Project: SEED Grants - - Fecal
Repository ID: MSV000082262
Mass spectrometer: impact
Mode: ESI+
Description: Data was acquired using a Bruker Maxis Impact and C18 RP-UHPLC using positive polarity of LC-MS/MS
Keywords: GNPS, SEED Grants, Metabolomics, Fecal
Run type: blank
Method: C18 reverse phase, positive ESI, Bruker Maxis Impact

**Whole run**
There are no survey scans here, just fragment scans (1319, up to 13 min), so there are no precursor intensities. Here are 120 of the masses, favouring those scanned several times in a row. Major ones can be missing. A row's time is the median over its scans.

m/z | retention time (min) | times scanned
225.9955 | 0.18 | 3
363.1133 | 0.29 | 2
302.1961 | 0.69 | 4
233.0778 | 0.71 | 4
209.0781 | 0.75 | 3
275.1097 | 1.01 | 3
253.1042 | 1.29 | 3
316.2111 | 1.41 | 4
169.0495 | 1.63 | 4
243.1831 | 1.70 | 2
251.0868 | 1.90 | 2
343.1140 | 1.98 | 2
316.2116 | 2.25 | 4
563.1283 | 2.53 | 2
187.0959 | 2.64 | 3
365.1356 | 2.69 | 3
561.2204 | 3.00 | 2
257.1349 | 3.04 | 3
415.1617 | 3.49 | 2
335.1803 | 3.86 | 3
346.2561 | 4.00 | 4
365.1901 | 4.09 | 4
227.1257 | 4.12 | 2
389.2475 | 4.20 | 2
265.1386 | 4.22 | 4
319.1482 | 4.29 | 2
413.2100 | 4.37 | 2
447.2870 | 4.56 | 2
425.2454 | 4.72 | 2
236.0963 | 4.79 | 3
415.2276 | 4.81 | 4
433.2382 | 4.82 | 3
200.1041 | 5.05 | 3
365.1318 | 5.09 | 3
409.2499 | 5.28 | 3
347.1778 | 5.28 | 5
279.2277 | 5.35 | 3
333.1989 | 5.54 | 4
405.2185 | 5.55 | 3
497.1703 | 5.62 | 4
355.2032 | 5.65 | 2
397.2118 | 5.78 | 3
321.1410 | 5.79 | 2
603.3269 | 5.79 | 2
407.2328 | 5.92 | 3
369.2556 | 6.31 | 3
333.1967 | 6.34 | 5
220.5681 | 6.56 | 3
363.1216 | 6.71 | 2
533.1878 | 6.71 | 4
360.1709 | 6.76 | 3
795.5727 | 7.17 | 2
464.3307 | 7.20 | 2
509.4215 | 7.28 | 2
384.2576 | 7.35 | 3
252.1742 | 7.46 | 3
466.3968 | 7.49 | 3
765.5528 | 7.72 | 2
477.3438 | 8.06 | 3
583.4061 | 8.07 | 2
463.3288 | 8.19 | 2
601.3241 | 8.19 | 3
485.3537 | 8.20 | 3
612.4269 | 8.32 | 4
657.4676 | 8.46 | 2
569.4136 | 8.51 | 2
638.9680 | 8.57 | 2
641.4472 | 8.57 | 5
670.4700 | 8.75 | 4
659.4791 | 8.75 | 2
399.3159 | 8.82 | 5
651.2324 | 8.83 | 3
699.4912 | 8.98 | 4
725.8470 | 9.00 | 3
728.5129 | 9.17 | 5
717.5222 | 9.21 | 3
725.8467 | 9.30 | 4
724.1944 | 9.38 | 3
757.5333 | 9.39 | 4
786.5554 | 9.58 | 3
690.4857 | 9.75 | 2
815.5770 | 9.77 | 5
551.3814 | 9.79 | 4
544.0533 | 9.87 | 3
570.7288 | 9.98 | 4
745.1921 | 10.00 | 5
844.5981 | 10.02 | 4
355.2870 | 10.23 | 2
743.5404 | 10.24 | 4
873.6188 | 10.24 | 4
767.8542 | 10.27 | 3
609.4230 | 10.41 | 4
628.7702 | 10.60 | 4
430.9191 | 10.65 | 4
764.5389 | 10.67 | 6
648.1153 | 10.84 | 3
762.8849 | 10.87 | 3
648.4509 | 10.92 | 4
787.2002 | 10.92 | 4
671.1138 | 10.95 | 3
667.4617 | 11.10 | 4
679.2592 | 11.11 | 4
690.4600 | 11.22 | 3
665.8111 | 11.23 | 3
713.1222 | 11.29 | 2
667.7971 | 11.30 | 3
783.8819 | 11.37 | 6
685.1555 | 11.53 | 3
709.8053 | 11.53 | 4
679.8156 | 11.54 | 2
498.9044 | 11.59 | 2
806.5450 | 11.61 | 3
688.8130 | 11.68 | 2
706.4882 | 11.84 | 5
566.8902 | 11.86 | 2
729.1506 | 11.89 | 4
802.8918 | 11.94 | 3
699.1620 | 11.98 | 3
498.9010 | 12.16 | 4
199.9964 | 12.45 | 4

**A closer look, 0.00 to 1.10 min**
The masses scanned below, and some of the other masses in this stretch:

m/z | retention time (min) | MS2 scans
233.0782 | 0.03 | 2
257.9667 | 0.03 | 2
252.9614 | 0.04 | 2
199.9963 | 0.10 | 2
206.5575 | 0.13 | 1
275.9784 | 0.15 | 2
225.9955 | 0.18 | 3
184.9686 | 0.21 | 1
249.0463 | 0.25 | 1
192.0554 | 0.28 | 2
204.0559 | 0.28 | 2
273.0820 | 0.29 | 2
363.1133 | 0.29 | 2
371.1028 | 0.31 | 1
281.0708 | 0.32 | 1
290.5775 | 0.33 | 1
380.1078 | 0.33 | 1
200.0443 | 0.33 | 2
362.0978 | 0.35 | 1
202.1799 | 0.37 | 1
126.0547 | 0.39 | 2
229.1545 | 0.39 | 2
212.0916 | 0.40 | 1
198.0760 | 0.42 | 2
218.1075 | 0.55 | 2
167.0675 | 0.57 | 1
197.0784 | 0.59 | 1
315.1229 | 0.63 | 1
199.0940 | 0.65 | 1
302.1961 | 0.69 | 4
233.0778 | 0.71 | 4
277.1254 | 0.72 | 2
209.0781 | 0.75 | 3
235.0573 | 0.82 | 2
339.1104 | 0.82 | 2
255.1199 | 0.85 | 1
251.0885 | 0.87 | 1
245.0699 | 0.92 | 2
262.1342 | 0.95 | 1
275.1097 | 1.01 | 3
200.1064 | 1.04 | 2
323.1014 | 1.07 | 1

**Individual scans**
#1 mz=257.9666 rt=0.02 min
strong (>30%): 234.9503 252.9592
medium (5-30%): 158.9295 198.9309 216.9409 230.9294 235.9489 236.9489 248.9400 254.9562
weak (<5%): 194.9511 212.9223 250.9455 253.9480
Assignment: Reads as inorganic or metal-containing ion.

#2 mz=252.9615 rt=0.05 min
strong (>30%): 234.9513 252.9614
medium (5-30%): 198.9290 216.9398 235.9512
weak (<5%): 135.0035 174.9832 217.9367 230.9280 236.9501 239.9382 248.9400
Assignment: Reads as inorganic or metal-containing ion.

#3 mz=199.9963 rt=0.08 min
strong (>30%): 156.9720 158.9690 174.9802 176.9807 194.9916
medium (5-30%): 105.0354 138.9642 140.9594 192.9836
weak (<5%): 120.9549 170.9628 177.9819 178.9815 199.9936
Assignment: Reads as inorganic or metal-containing ion.

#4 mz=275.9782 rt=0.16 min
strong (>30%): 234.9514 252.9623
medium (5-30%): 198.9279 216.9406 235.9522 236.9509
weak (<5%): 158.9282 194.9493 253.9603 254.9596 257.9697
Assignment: Reads as inorganic or metal-containing ion.

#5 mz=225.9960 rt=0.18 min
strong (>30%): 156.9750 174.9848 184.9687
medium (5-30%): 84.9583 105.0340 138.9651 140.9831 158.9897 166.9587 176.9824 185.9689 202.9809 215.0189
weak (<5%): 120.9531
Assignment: Reads as inorganic or metal-containing ion.

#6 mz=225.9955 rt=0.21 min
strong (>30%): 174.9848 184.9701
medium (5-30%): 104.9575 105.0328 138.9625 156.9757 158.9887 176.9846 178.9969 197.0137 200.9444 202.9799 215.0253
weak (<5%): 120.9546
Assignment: Reads as inorganic or metal-containing ion.

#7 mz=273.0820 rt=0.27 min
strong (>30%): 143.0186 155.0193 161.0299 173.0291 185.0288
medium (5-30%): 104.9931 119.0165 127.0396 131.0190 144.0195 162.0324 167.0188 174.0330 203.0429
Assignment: No confident formula. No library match.

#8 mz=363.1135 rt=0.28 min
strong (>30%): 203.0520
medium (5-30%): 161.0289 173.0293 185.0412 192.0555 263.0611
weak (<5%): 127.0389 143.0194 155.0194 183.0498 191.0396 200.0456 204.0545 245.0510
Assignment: Tentative formulas, best first: C16H19N4O4S+ 0.33. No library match.

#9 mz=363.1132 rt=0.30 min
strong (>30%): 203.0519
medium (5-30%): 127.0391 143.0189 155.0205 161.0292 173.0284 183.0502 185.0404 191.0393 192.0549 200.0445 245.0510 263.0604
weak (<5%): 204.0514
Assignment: Tentative formulas, best first: C16H19N4O4S+ 0.34. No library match.

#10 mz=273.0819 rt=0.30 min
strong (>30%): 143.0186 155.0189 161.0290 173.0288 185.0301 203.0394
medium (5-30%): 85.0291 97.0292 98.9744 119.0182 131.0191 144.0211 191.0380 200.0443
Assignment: Fragments with one fitting formula: 85.0291 C4H5O2+. No confident formula. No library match.

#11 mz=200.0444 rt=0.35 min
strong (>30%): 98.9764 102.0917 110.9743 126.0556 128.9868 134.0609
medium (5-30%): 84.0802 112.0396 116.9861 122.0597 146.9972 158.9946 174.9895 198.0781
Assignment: Reads as calcium adduct ion (CaC3H14NO6+).

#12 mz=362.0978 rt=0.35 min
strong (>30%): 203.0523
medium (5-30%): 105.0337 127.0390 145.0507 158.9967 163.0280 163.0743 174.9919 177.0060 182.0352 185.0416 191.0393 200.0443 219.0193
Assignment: Mass differences fit C6H10O5 to 200.0443, C6H12O6 to 182.0352. No confident formula. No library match.

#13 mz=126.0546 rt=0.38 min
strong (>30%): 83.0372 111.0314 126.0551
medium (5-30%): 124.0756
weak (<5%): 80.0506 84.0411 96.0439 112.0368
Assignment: C6H8NO2+; most likely C6H7NO2 as [M+H]+. No structure assigned.

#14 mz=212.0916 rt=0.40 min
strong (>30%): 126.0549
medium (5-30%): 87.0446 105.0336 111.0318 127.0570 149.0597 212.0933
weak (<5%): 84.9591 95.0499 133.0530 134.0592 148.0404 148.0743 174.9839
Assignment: C10H14NO4+; most likely C10H13NO4 as [M+H]+. No structure assigned.
Peaks: 87.0446: C4H7O2+ (loss of C6H7NO2); 105.0336: C7H5O+ (loss of C3H9NO3); 126.0549: C6H8NO2+ (loss of C4H6O2); 134.0592: C8H8NO+ (loss of C2H6O3); 149.0597: C9H9O2+ (loss of CH5NO2); 212.0933: C10H14NO4+ (precursor)

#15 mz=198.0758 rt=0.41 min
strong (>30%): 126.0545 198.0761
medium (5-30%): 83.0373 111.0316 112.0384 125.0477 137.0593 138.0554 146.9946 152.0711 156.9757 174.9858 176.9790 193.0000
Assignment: C9H12NO4+; most likely C9H11NO4 as [M+H]+. No structure assigned.
Peaks: 112.0384: C5H6NO2+ (loss of C4H6O2); 126.0545: C6H8NO2+ (loss of C3H4O2); 137.0593: C8H9O2+ (loss of CH3NO2); 138.0554: C7H8NO2+ (loss of C2H4O2); 152.0711: C8H10NO2+ (loss of CH2O2); 198.0761: C9H12NO4+ (precursor)

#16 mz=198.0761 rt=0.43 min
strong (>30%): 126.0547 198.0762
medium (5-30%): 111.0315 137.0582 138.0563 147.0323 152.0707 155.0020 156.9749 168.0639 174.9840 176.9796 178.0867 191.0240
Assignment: C9H12NO4+; most likely C9H11NO4 as [M+H]+. No structure assigned.
Peaks: 126.0547: C6H8NO2+ (loss of C3H4O2); 137.0582: C8H9O2+ (loss of CH3NO2); 138.0563: C7H8NO2+ (loss of C2H4O2); 152.0707: C8H10NO2+ (loss of CH2O2); 168.0639: C8H10NO3+ (loss of CH2O); 198.0762: C9H12NO4+ (precursor)

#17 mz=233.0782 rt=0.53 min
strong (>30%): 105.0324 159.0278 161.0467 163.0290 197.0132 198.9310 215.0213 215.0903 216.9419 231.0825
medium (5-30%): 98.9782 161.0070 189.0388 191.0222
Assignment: Tentative composition C11H14NaO4+. Another ion of the same compound would help confirm this. Some main peaks are unassigned, so the spectrum may be mixed.

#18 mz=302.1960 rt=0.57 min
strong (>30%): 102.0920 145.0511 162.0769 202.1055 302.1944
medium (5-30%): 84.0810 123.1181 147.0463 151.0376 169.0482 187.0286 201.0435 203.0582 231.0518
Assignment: C15H28NO5+; most likely C15H27NO5 as [M+H]+. No structure assigned. A better scan would help confirm this.
Peaks: 84.0810: C5H10N+; 102.0920: C5H12NO+; 123.1181: C9H15+ (loss of C6H13NO5); 145.0511: C6H9O4+ (loss of C9H19NO); 151.0376: C8H7O3+; 162.0769: C6H12NO4+ (loss of C9H16O); 202.1055: C9H16NO4+ (loss of C6H12O); 302.1944: C15H28NO5+ (precursor)
Candidates for C15H27NO5 [M+H]+, with the chance of each: CC1(C)CC(O)CC(C)(C)N1CCOC(=O)CCC(=O)O 42%; not listed 58%

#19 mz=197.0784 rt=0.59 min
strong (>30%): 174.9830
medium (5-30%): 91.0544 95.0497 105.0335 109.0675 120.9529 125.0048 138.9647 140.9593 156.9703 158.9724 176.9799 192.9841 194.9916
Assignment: Tentative composition C8H14NaO4+. This spectrum alone may not be enough to confirm it. Some main peaks are unassigned, so the spectrum may be mixed.

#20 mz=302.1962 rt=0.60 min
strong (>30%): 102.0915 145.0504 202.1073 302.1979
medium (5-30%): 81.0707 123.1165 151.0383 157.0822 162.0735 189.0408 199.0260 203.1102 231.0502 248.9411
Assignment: Tentative composition C15H28NO5+.
Peaks: 81.0707: C6H9+; 102.0915: C5H12NO+; 123.1165: C9H15+ (loss of C6H13NO5); 145.0504: C6H9O4+ (loss of C9H19NO); 151.0383: C8H7O3+; 202.1073: C9H16NO4+ (loss of C6H12O); 302.1979: C15H28NO5+ (precursor)

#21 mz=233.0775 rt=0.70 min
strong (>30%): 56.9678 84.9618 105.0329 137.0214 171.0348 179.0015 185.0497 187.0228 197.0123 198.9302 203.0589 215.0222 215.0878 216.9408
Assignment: Tentative composition C11H14NaO4+. Another ion of the same compound would help confirm this. Some main peaks are unassigned, so the spectrum may be mixed.

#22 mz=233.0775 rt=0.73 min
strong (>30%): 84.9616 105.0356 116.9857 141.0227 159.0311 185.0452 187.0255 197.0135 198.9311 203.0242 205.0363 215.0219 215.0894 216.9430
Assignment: Composition C11H14NaO4+; not identified further. Another ion of the same compound would help confirm this. Some main peaks are unassigned, so the spectrum may be mixed.

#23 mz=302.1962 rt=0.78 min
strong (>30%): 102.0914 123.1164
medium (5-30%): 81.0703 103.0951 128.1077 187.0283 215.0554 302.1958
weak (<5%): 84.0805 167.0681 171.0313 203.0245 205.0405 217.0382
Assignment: Tentatively CC1(C)CC(OC(=O)CCC(=O)O)CC(C)(C)N1CCO (C15H27NO5, [M+H]+).
Peaks: 81.0703: C6H9+; 84.0805: C5H10N+; 102.0914: C5H12NO+; 123.1164: C9H15+ (loss of C6H13NO5); 128.1077: C7H14NO+ (loss of C8H14O4); 302.1958: C15H28NO5+ (precursor)
Candidates for C15H27NO5 [M+H]+, with the chance of each: CC1(C)CC(OC(=O)CCC(=O)O)CC(C)(C)N1CCO 61%; CC1(C)CC(O)CC(C)(C)N1CCOC(=O)CCC(=O)O 5%; CCON1C(C)(C)CC(OC(=O)CCC(=O)O)CC1(C)C 4%; CC(O)N1C(C)(C)CC(OC(=O)CCC(=O)O)CC1(C)C 3%; not listed 27%

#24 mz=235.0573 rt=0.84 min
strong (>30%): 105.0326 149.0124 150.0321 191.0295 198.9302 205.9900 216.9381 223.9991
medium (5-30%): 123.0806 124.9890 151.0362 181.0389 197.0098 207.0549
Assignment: Composition C10H12NaO5+; not identified further. Another ion of the same compound would help confirm this.

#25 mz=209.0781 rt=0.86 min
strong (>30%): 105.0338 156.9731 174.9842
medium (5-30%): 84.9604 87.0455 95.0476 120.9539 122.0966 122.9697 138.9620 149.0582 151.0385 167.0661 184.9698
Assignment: Mass differences fit C2H2O to 167.0661, C2H4O2 to 149.0582. Fragments with one fitting formula: 87.0455 C4H7O2+. No confident formula. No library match.

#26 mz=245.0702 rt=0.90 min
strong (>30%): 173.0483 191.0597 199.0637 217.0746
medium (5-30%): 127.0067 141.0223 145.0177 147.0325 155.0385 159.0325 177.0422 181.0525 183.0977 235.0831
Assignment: Reads as metal adduct ion. A better scan would help confirm this.

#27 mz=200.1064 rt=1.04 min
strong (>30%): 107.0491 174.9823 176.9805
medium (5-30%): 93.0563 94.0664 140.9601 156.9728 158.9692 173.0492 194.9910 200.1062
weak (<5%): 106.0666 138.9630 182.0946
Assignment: C13H14NO+; most likely C13H13NO as [M+H]+. No structure assigned.
Peaks: 94.0664: C6H8N+ (loss of C7H6O); 106.0666: C7H8N+ (loss of C6H6O); 107.0491: C7H7O+ (loss of C6H7N); 200.1062: C13H14NO+ (precursor)
Candidates for C13H13NO [M+H]+, with the chance of each: 4-(2-pyridin-2-ylethyl)phenol, Oc1ccc(CCc2ccccn2)cc1 15%; not listed 85%

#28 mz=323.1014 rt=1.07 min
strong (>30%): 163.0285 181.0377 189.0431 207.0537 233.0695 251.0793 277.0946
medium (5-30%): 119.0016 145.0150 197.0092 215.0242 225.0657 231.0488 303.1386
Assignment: Reads as metal adduct ion.

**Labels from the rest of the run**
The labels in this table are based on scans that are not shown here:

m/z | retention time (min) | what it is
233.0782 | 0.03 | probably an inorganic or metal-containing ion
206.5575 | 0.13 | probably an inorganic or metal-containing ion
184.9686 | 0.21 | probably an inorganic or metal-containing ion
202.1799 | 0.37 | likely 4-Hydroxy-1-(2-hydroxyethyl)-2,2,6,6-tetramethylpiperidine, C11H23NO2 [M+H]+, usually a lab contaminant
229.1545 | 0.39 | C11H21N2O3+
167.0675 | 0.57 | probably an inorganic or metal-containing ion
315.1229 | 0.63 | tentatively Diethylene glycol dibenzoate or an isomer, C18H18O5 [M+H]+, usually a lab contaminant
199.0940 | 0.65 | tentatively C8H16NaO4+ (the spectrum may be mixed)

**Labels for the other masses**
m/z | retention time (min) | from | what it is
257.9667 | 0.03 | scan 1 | probably an inorganic or metal-containing ion
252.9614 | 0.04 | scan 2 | probably an inorganic or metal-containing ion
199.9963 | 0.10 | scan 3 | probably an inorganic or metal-containing ion
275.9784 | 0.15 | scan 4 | probably an inorganic or metal-containing ion
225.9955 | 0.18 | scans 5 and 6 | probably an inorganic or metal-containing ion
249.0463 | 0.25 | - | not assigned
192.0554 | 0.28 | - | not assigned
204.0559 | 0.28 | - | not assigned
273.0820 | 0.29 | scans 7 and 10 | not assigned
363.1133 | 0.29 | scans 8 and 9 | not assigned
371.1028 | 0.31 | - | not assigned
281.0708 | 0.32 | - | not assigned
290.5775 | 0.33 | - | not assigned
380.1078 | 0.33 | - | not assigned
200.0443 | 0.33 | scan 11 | probably a calcium adduct ion
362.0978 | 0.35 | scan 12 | not assigned
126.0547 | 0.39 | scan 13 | probably C6H7NO2 [M+H]+
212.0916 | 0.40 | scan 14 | probably C10H13NO4 [M+H]+
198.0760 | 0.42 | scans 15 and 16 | probably C9H11NO4 [M+H]+
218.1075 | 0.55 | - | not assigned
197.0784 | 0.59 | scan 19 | tentatively C8H14NaO4+ (the spectrum may be mixed)
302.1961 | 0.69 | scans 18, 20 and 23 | tentatively CC1(C)CC(OC(=O)CCC(=O)O)CC(C)(C)N1CCO, C15H27NO5 [M+H]+, usually a lab contaminant
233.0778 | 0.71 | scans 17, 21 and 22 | tentatively C11H14NaO4+ (the spectrum may be mixed)
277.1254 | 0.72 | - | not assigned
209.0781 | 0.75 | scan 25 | not assigned
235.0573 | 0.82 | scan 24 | probably C10H12NaO5+
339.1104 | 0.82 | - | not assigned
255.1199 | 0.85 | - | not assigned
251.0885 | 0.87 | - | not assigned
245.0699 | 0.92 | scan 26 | probably a metal adduct ion
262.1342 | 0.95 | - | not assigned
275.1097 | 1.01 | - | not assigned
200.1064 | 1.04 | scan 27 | probably C13H13NO [M+H]+
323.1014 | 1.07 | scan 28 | probably a metal adduct ion